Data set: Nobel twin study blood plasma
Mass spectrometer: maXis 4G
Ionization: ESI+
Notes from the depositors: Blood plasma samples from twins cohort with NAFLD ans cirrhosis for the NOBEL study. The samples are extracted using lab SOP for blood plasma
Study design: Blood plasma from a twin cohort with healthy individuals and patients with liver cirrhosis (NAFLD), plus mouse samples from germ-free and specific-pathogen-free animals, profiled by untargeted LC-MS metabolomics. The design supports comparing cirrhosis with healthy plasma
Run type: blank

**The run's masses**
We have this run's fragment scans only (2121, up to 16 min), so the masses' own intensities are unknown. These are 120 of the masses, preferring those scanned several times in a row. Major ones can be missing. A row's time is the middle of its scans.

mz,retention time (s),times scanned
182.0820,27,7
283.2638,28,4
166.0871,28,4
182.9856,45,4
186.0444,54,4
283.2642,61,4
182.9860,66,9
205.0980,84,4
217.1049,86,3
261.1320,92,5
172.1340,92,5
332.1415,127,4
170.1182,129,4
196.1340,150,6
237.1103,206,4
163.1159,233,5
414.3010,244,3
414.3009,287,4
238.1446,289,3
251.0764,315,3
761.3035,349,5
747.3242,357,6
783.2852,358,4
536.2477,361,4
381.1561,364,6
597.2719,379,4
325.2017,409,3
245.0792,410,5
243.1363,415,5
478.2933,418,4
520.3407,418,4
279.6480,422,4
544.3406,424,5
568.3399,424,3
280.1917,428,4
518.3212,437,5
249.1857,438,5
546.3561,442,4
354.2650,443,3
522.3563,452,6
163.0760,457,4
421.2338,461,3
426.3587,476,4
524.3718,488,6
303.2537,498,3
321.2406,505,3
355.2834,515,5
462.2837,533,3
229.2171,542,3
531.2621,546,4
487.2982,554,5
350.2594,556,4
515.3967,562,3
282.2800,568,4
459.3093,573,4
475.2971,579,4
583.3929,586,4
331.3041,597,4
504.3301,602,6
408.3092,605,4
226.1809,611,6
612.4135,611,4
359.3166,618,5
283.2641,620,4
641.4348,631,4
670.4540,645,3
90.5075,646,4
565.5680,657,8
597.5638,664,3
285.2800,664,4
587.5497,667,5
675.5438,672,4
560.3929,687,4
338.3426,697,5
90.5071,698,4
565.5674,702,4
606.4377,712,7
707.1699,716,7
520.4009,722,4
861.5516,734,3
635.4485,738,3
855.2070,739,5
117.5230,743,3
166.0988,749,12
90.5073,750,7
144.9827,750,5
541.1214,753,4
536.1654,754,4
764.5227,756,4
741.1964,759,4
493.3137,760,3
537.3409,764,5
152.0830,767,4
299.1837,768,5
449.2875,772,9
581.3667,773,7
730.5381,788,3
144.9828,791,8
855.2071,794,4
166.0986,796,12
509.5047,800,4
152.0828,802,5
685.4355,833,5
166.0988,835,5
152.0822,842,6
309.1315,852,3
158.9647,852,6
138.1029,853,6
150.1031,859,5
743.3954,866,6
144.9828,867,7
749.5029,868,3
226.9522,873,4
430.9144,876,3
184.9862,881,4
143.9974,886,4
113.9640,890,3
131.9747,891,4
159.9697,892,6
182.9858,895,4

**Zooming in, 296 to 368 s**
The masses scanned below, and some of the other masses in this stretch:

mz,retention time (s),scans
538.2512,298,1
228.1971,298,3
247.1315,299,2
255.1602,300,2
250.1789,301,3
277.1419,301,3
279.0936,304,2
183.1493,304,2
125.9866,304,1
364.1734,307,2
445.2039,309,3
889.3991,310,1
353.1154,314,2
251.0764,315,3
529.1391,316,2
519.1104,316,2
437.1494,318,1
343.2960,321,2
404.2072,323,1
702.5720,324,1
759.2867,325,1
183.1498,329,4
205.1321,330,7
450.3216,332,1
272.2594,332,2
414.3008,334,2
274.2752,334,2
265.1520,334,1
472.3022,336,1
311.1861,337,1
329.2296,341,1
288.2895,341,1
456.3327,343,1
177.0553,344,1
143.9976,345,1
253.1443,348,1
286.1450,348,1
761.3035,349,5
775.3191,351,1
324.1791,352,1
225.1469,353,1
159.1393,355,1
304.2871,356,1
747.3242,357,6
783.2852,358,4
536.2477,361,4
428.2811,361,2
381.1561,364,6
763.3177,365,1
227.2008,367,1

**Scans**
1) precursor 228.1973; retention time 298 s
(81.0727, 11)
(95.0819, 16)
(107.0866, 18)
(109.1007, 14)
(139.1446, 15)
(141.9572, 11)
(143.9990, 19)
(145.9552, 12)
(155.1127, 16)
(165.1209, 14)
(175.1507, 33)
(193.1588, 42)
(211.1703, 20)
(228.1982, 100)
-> Losses from the precursor: NH3 to 211.1703. By mass alone: 109.1007 C8H13+.

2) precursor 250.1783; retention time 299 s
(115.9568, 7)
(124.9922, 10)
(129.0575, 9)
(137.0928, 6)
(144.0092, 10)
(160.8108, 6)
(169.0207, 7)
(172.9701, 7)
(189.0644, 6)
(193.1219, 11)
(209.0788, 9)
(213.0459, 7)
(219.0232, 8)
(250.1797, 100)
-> Ion formula C13H25NNaO2+; adduct and structure open. This ion alone may not settle the call.

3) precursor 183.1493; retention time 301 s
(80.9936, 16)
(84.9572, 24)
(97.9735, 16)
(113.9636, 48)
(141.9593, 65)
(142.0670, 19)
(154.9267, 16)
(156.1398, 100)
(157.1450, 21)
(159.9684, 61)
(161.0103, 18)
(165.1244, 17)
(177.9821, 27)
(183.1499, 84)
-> Ion formula C10H19N2O+; adduct and structure open. A better scan would help confirm this. Some main peaks are unassigned, so the spectrum may be mixed.

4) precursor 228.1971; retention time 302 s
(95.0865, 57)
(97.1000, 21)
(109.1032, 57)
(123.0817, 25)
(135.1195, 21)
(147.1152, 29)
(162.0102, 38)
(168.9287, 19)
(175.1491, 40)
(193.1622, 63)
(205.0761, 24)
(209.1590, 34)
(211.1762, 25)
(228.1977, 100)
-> Ion formula C13H26NO2+; adduct and structure open. A better scan would help confirm this. Some main peaks are unassigned, so the spectrum may be mixed.

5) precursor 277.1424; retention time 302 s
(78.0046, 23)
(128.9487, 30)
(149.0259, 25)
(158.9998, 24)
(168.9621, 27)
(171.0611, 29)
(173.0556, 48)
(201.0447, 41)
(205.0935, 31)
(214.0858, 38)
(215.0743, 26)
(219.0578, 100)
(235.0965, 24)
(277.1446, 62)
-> Best ion formula, uncertain: C16H21O4+. A better scan would help confirm this. Some main peaks are unassigned, so the spectrum may be mixed.

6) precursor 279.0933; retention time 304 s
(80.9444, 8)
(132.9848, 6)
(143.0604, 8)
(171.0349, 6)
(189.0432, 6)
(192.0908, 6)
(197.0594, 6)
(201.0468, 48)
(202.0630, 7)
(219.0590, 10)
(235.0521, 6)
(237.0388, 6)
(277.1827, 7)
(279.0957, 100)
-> [M+H]+ of C18H15OP; best candidate, uncertain: Triphenylphosphine oxide, O=P(c1ccccc1)(c1ccccc1)c1ccccc1.

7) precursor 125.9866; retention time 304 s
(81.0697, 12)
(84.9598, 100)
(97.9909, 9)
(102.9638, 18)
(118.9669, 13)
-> Reads as inorganic or metal-containing ion.

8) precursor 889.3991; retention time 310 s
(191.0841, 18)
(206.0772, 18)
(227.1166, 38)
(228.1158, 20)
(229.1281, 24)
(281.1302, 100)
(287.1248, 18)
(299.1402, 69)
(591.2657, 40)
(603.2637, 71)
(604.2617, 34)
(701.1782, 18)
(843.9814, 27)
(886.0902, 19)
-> Best ion formula, uncertain: C45H57N6O13+.
Peak formulas, by exact mass:
  206.0772: C6H12N3O5+
  228.1158: C15H16O2+•
  281.1302: C17H17N2O2+
  299.1402: C17H19N2O3+
  604.2617: C28H38N5O10+

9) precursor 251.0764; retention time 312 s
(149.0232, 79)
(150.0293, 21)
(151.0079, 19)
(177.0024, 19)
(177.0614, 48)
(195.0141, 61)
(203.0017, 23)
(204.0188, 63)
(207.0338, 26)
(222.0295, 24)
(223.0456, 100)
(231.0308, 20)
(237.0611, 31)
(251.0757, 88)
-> Losses from the precursor: C2H4 to 223.0456, C4H8 to 195.0141.

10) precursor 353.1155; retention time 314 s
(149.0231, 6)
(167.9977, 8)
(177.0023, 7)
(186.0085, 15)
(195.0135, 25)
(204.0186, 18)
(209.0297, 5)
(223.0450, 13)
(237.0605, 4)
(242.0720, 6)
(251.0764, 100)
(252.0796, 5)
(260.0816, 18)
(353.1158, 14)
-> Likely calcium adduct ion: CaC16H22N2O3Na+.

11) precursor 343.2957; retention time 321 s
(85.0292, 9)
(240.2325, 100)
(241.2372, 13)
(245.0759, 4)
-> Ion formula C19H39N2O3+; adduct and structure open.
Peak formulas, by exact mass:
  85.0292: C4H5O2+
  240.2325: C15H30NO+

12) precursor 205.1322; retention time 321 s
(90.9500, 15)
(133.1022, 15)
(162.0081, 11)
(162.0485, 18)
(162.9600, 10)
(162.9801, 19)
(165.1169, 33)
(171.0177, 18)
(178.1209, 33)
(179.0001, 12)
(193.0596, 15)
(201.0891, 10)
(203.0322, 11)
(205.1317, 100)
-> Best ion formula, uncertain: C10H18N2NaO+. This ion alone may not settle the call. Some main peaks are unassigned, so the spectrum may be mixed.

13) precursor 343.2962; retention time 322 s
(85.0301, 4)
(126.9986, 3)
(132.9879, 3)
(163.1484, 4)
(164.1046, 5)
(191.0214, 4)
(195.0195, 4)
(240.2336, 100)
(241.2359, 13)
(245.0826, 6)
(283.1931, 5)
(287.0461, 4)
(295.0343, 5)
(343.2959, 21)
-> Best ion formula, uncertain: C19H39N2O3+. Likely class: Carboxylic acids and derivatives.
Peak formulas, by exact mass:
  163.1484: C12H19+
  240.2336: C15H30NO+
  343.2959: precursor

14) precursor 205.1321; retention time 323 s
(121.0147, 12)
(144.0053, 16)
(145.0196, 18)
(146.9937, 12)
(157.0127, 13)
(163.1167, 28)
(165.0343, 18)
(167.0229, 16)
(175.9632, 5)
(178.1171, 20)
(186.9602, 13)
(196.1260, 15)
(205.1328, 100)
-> Best ion formula, uncertain: C10H18N2NaO+. This ion alone may not settle the call. Some main peaks are unassigned, so the spectrum may be mixed.

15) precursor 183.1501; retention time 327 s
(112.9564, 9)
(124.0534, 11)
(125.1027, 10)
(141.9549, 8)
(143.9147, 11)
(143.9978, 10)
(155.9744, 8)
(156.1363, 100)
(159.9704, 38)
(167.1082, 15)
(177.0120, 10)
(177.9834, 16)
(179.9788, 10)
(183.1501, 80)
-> Ion formula C10H19N2O+; adduct and structure open. A better scan would help confirm this. Some main peaks are unassigned, so the spectrum may be mixed.

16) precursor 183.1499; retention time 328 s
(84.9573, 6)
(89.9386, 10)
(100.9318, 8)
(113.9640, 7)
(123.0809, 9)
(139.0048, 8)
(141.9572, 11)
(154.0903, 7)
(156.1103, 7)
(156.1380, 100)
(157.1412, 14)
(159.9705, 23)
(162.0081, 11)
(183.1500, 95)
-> Ion C10H19N2O+, likely [M+H]+ of C10H18N2O; structure open. A better scan would help confirm this.
Peak formulas, by exact mass:
  123.0809: C8H11O+ loss of C2H8N2
  156.1380: C9H18NO+ loss of HCN
  183.1500: precursor

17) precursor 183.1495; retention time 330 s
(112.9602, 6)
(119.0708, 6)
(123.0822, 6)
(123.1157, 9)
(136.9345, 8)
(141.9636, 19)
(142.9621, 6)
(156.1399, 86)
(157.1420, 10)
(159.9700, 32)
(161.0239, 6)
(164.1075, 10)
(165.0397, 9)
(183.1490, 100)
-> Ion formula C10H19N2O+; adduct and structure open. A better scan would help confirm this. Some main peaks are unassigned, so the spectrum may be mixed.

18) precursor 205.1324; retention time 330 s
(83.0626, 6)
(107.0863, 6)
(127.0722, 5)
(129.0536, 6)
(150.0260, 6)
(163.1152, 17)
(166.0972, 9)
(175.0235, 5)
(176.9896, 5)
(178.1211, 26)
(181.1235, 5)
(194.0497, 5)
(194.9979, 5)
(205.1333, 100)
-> Best ion formula, uncertain: C10H18N2NaO+. This ion alone may not settle the call.

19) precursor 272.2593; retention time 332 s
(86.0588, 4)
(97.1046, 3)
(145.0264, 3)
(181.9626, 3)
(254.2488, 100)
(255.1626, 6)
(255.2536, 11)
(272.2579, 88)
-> Ion formula C16H34NO2+; adduct and structure open. A better scan would help confirm this.
Peak formulas, by exact mass:
  254.2488: C16H32NO+ loss of H2O
  272.2579: precursor

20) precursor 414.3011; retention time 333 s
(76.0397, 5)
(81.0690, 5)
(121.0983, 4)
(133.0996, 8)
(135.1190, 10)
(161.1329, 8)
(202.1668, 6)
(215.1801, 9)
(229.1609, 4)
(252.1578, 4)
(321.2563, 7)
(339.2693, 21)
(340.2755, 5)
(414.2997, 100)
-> Ion formula C26H40NO3+; adduct and structure open.

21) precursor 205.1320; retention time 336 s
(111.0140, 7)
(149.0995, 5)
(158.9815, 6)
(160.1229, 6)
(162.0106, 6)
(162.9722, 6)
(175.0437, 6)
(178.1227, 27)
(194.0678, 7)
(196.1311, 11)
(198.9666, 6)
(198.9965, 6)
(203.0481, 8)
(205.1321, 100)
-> Best ion formula, uncertain: C10H18N2NaO+. This ion alone may not settle the call.

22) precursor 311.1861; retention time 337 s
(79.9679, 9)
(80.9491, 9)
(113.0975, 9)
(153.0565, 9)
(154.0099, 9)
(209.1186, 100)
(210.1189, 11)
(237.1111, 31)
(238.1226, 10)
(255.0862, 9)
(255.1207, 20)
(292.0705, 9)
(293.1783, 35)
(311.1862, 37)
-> Best ion formula, uncertain: C17H27O5+. A better scan would help confirm this.

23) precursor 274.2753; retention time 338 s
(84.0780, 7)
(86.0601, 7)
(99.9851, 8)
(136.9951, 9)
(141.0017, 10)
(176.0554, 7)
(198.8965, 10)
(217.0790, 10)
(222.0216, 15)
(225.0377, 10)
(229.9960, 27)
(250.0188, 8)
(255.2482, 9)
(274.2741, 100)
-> Best ion formula, uncertain: C16H36NO2+. A better scan would help confirm this.

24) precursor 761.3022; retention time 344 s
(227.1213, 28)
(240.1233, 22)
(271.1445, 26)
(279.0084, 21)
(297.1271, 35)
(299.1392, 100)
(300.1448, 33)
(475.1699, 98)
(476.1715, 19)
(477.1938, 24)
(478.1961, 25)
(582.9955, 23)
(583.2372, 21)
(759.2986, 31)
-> Ion C39H45N4O12+, likely [M+H]+ of C39H44N4O12; structure open. Likely class: Tetrapyrroles and derivatives.
Peak formulas, by exact mass:
  240.1233: C12H18NO4+
  271.1445: C16H19N2O2+
  299.1392: C17H19N2O3+
  475.1699: C18H27N4O11+
Structure candidates for C39H44N4O12 [M+H]+, most likely first:
  Bilirubin glucuronide, C=CC1=C(C)C(=Cc2[nH]c(Cc3[nH]c(C=C4NC(=O)C(C)=C4C=C)c(C)c3CCC(=O)O)c(CCC(=O)OC3OC(C(=O)O)C(O)C(O)C3O)c2C)NC1=O (0.20)
  mono(glucosyluronic acid)bilirubin, C=CC1=C(C)C(=Cc2[nH]c(Cc3[nH]c(C=C4NC(=O)C(C)=C4C=C)c(C)c3CCC(=O)OC3OC(C(=O)O)C(O)C(O)C3O)c(CCC(=O)O)c2C)NC1=O (0.13)
  C=CC1=C(C)C(=Cc2[nH]c(Cc3[nH]c(C=C4NC(=O)C(C)=C4C=C)c(C)c3CCC(=O)O)c(CCC(=O)OC3C(O)OC(C(=O)O)C(O)C3O)c2C)NC1=O (0.07)
  C=CC1=C(C)C(=Cc2[nH]c(Cc3[nH]c(C=C4NC(=O)C(C)=C4C=C)c(C)c3CCC(=O)OC3C(O)C(O)OC(C(=O)O)C3O)c(CCC(=O)O)c2C)NC1=O (0.05)
  something else (0.55)

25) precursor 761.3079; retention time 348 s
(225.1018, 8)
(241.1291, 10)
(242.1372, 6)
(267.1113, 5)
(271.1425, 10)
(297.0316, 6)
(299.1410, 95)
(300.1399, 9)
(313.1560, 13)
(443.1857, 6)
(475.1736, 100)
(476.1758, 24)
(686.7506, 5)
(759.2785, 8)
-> Tentatively Bilirubin glucuronide, C=CC1=C(C)C(=Cc2[nH]c(Cc3[nH]c(C=C4NC(=O)C(C)=C4C=C)c(C)c3CCC(=O)O)c(CCC(=O)OC3OC(C(=O)O)C(O)C(O)C3O)c2C)NC1=O or a related isomer (C39H44N4O12, [M+H]+). Likely class: Tetrapyrroles and derivatives. A better scan would help confirm this.
Peak formulas, by exact mass:
  299.1410: C17H19N2O3+
  313.1560: C18H21N2O3+
  443.1857: C28H27O5+
  475.1736: C23H27N2O9+
Structure candidates for C39H44N4O12 [M+H]+, most likely first:
  Bilirubin glucuronide, C=CC1=C(C)C(=Cc2[nH]c(Cc3[nH]c(C=C4NC(=O)C(C)=C4C=C)c(C)c3CCC(=O)O)c(CCC(=O)OC3OC(C(=O)O)C(O)C(O)C3O)c2C)NC1=O (0.21)
  mono(glucosyluronic acid)bilirubin, C=CC1=C(C)C(=Cc2[nH]c(Cc3[nH]c(C=C4NC(=O)C(C)=C4C=C)c(C)c3CCC(=O)OC3OC(C(=O)O)C(O)C(O)C3O)c(CCC(=O)O)c2C)NC1=O (0.19)
  C=CC1=C(C)C(=Cc2[nH]c(Cc3[nH]c(C=C4NC(=O)C(C)=C4C=C)c(C)c3CCC(=O)O)c(CCC(=O)OC3C(O)C(O)OC(C(=O)O)C3O)c2C)NC1=O (0.03)
  C=CC1=C(C)C(=Cc2[nH]c(Cc3[nH]c(C=C4NC(=O)C(C)=C4C=C)c(C)c3CCC(=O)O)c(CCC(=O)OC3C(O)OC(C(=O)O)C(O)C3O)c2C)NC1=O (0.03)
  something else (0.54)

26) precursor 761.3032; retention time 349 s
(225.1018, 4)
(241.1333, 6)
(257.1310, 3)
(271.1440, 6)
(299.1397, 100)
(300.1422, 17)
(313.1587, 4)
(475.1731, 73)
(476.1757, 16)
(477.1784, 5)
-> Tentatively Bilirubin glucuronide, C=CC1=C(C)C(=Cc2[nH]c(Cc3[nH]c(C=C4NC(=O)C(C)=C4C=C)c(C)c3CCC(=O)O)c(CCC(=O)OC3OC(C(=O)O)C(O)C(O)C3O)c2C)NC1=O or a related isomer (C39H44N4O12, [M+H]+). Likely class: Tetrapyrroles and derivatives.
Peak formulas, by exact mass:
  225.1018: C14H13N2O+
  241.1333: C15H17N2O+
  271.1440: C16H19N2O2+
  299.1397: C17H19N2O3+
  475.1731: C23H27N2O9+
Structure candidates for C39H44N4O12 [M+H]+, most likely first:
  Bilirubin glucuronide, C=CC1=C(C)C(=Cc2[nH]c(Cc3[nH]c(C=C4NC(=O)C(C)=C4C=C)c(C)c3CCC(=O)O)c(CCC(=O)OC3OC(C(=O)O)C(O)C(O)C3O)c2C)NC1=O (0.23)
  mono(glucosyluronic acid)bilirubin, C=CC1=C(C)C(=Cc2[nH]c(Cc3[nH]c(C=C4NC(=O)C(C)=C4C=C)c(C)c3CCC(=O)OC3OC(C(=O)O)C(O)C(O)C3O)c(CCC(=O)O)c2C)NC1=O (0.21)
  C=CC1=C(C)C(=Cc2[nH]c(Cc3[nH]c(C=C4NC(=O)C(C)=C4C=C)c(C)c3CCC(=O)O)c(CCC(=O)OC3C(O)C(O)OC(C(=O)O)C3O)c2C)NC1=O (0.03)
  C=CC1=C(C)C(=Cc2[nH]c(Cc3[nH]c(C=C4NC(=O)C(C)=C4C=C)c(C)c3CCC(=O)O)c(CCC(=O)OC3C(O)OC(C(=O)O)C(O)C3O)c2C)NC1=O (0.03)
  something else (0.50)

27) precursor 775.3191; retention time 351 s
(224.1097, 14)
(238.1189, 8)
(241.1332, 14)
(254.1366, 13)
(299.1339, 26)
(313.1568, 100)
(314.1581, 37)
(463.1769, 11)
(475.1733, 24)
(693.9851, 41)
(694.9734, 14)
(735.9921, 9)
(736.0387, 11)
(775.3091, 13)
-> Ion C40H47N4O12+, likely [M+H]+ of C40H46N4O12; structure open. Likely class: Tetrapyrroles and derivatives.
Peak formulas, by exact mass:
  238.1189: C11H16N3O3+
  241.1332: C15H17N2O+
  254.1366: C8H20N3O6+
  299.1339: C11H23O9+
  313.1568: C18H21N2O3+
  475.1733: C23H27N2O9+
Structure candidates for C40H46N4O12 [M+H]+, most likely first:
  C=CC1=C(C)C(=Cc2[nH]c(Cc3[nH]c(C=C4NC(=O)C(C)=C4C=C)c(C)c3CCCC(=O)O)c(CCC(=O)OC3C(O)OC(C(=O)O)C(O)C3O)c2C)NC1=O (in silico) (0.04)
  C=CC1=C(C)C(=Cc2[nH]c(Cc3[nH]c(C=C4NC(=O)C(C)=C4C=C)c(C)c3CCC(=O)OC3OC(C(=O)O)C(O)C(O)C3O)c(CCCC(=O)O)c2C)NC1=O (in silico) (0.03)
  C=CC1=C(C)C(=Cc2[nH]c(Cc3[nH]c(C=C4NC(=O)C(C)=C4C=C)c(C)c3CCCC(=O)O)c(CCC(=O)OC3OC(C(=O)O)C(O)C(O)C3O)c2C)NC1=O (in silico) (0.03)
  something else (0.90)

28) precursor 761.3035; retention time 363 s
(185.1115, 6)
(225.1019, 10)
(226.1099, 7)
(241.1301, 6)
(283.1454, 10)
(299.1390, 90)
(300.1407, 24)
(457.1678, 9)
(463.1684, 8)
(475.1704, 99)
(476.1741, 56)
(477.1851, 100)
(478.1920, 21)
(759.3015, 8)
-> Best ion formula, uncertain: C39H45N4O12+. Likely class: Tetrapyrroles and derivatives.
Peak formulas, by exact mass:
  225.1019: C14H13N2O+
  283.1454: C17H19N2O2+
  299.1390: C17H19N2O3+
  457.1678: C28H25O6+
  476.1741: C27H26NO7+
  478.1920: C20H32NO12+
Structure candidates for C39H44N4O12 [M+H]+, most likely first:
  Bilirubin glucuronide, C=CC1=C(C)C(=Cc2[nH]c(Cc3[nH]c(C=C4NC(=O)C(C)=C4C=C)c(C)c3CCC(=O)O)c(CCC(=O)OC3OC(C(=O)O)C(O)C(O)C3O)c2C)NC1=O (0.22)
  mono(glucosyluronic acid)bilirubin, C=CC1=C(C)C(=Cc2[nH]c(Cc3[nH]c(C=C4NC(=O)C(C)=C4C=C)c(C)c3CCC(=O)OC3OC(C(=O)O)C(O)C(O)C3O)c(CCC(=O)O)c2C)NC1=O (0.09)
  C=CC1=C(C)C(=CC2=NC(Cc3[nH]c(C=C4NC(=O)C(C)=C4C=C)c(C)c3CCC(=O)OC3OC(C(=O)O)C(O)C(O)C3O)C(CCC(=O)O)=C2C)NC1=O (0.09)
  C=CC1=C(C)C(=Cc2[nH]c(Cc3[nH]c(C=C4NC(=O)C(C)=C4C=C)c(C)c3CCC(=O)O)c(CCC(=O)OC3C(O)OC(C(=O)O)C(O)C3O)c2C)NC1=O (0.05)
  something else (0.55)

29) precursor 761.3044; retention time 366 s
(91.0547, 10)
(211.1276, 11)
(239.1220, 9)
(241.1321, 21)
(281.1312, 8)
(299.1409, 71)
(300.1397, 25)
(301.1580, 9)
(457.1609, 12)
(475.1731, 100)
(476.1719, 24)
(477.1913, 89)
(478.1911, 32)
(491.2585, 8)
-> Best ion formula, uncertain: C39H45N4O12+. Likely class: Tetrapyrroles and derivatives.
Peak formulas, by exact mass:
  91.0547: C7H7+
  241.1321: C12H19NO4+•
  299.1409: C17H19N2O3+
  457.1609: C23H25N2O8+
  475.1731: C23H27N2O9+
  476.1719: C27H26NO7+
Structure candidates for C39H44N4O12 [M+H]+, most likely first:
  Bilirubin glucuronide, C=CC1=C(C)C(=Cc2[nH]c(Cc3[nH]c(C=C4NC(=O)C(C)=C4C=C)c(C)c3CCC(=O)O)c(CCC(=O)OC3OC(C(=O)O)C(O)C(O)C3O)c2C)NC1=O (0.22)
  mono(glucosyluronic acid)bilirubin, C=CC1=C(C)C(=Cc2[nH]c(Cc3[nH]c(C=C4NC(=O)C(C)=C4C=C)c(C)c3CCC(=O)OC3OC(C(=O)O)C(O)C(O)C3O)c(CCC(=O)O)c2C)NC1=O (0.10)
  C=CC1=C(C)C(=CC2=NC(Cc3[nH]c(C=C4NC(=O)C(C)=C4C=C)c(C)c3CCC(=O)OC3OC(C(=O)O)C(O)C(O)C3O)C(CCC(=O)O)=C2C)NC1=O (0.06)
  C=CC1=C(C)C(=Cc2[nH]c(Cc3[nH]c(C=C4NC(=O)C(C)=C4C=C)c(C)c3CCC(=O)O)c(CCC(=O)OC3C(O)OC(C(=O)O)C(O)C3O)c2C)NC1=O (0.05)
  C=CC1=C(C)C(=Cc2[nH]c(Cc3[nH]c(C=C4NC(=O)C(C)=C4C=C)c(C)c3CCC(=O)OC3C(O)C(O)OC(C(=O)O)C3O)c(CCC(=O)O)c2C)NC1=O (0.04)
  something else (0.53)

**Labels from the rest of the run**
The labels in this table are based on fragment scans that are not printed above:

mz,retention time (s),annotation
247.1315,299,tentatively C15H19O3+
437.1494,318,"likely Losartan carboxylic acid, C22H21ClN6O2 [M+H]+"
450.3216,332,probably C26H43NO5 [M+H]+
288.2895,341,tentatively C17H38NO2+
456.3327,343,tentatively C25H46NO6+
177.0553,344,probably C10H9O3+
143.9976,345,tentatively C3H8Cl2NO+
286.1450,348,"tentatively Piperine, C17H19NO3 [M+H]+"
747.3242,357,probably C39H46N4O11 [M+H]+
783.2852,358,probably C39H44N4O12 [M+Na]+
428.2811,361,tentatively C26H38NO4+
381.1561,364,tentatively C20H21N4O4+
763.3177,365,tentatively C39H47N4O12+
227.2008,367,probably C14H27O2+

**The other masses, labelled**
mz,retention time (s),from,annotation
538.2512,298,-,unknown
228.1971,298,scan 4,probably C13H26NO2+ (the spectrum may be mixed)
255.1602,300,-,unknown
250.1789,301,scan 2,probably C13H25NNaO2+
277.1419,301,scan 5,tentatively C16H21O4+ (the spectrum may be mixed)
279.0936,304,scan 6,"tentatively Triphenylphosphine oxide, C18H15OP [M+H]+, usually a lab contaminant"
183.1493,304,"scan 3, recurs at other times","probably C10H19N2O+ (the spectrum may be mixed) (perhaps background, or a peak's tail)"
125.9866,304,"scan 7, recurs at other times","probably an inorganic or metal-containing ion (perhaps background, or a peak's tail)"
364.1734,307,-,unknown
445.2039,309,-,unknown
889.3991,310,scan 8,tentatively C45H57N6O13+
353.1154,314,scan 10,probably a calcium adduct ion
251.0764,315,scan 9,unknown
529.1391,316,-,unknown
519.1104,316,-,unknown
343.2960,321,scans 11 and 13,C19H39N2O3+
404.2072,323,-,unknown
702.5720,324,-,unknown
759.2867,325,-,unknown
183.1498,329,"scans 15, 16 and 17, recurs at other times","probably C10H18N2O [M+H]+ (perhaps background, or a peak's tail)"
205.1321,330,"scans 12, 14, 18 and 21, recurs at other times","tentatively C10H18N2NaO+ (the spectrum may be mixed) (perhaps background, or a peak's tail)"
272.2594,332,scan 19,probably C16H34NO2+
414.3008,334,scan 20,probably C26H40NO3+
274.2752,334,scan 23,tentatively C16H36NO2+
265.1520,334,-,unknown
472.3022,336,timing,probably [M+Na]+ of the molecule that gives 450.3216 (C26H43NO5)
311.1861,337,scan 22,tentatively C17H27O5+
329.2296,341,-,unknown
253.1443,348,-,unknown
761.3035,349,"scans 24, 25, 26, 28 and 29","tentatively Bilirubin glucuronide or an isomer, C39H44N4O12 [M+H]+"
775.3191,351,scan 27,probably C40H46N4O12 [M+H]+
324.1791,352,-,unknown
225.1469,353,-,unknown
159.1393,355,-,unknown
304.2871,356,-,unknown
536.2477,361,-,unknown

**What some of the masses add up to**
- At 332 s, 2 masses probably come from one molecule, C26H43NO5: 450.3216 [M+H]+ and 472.3022 [M+Na]+.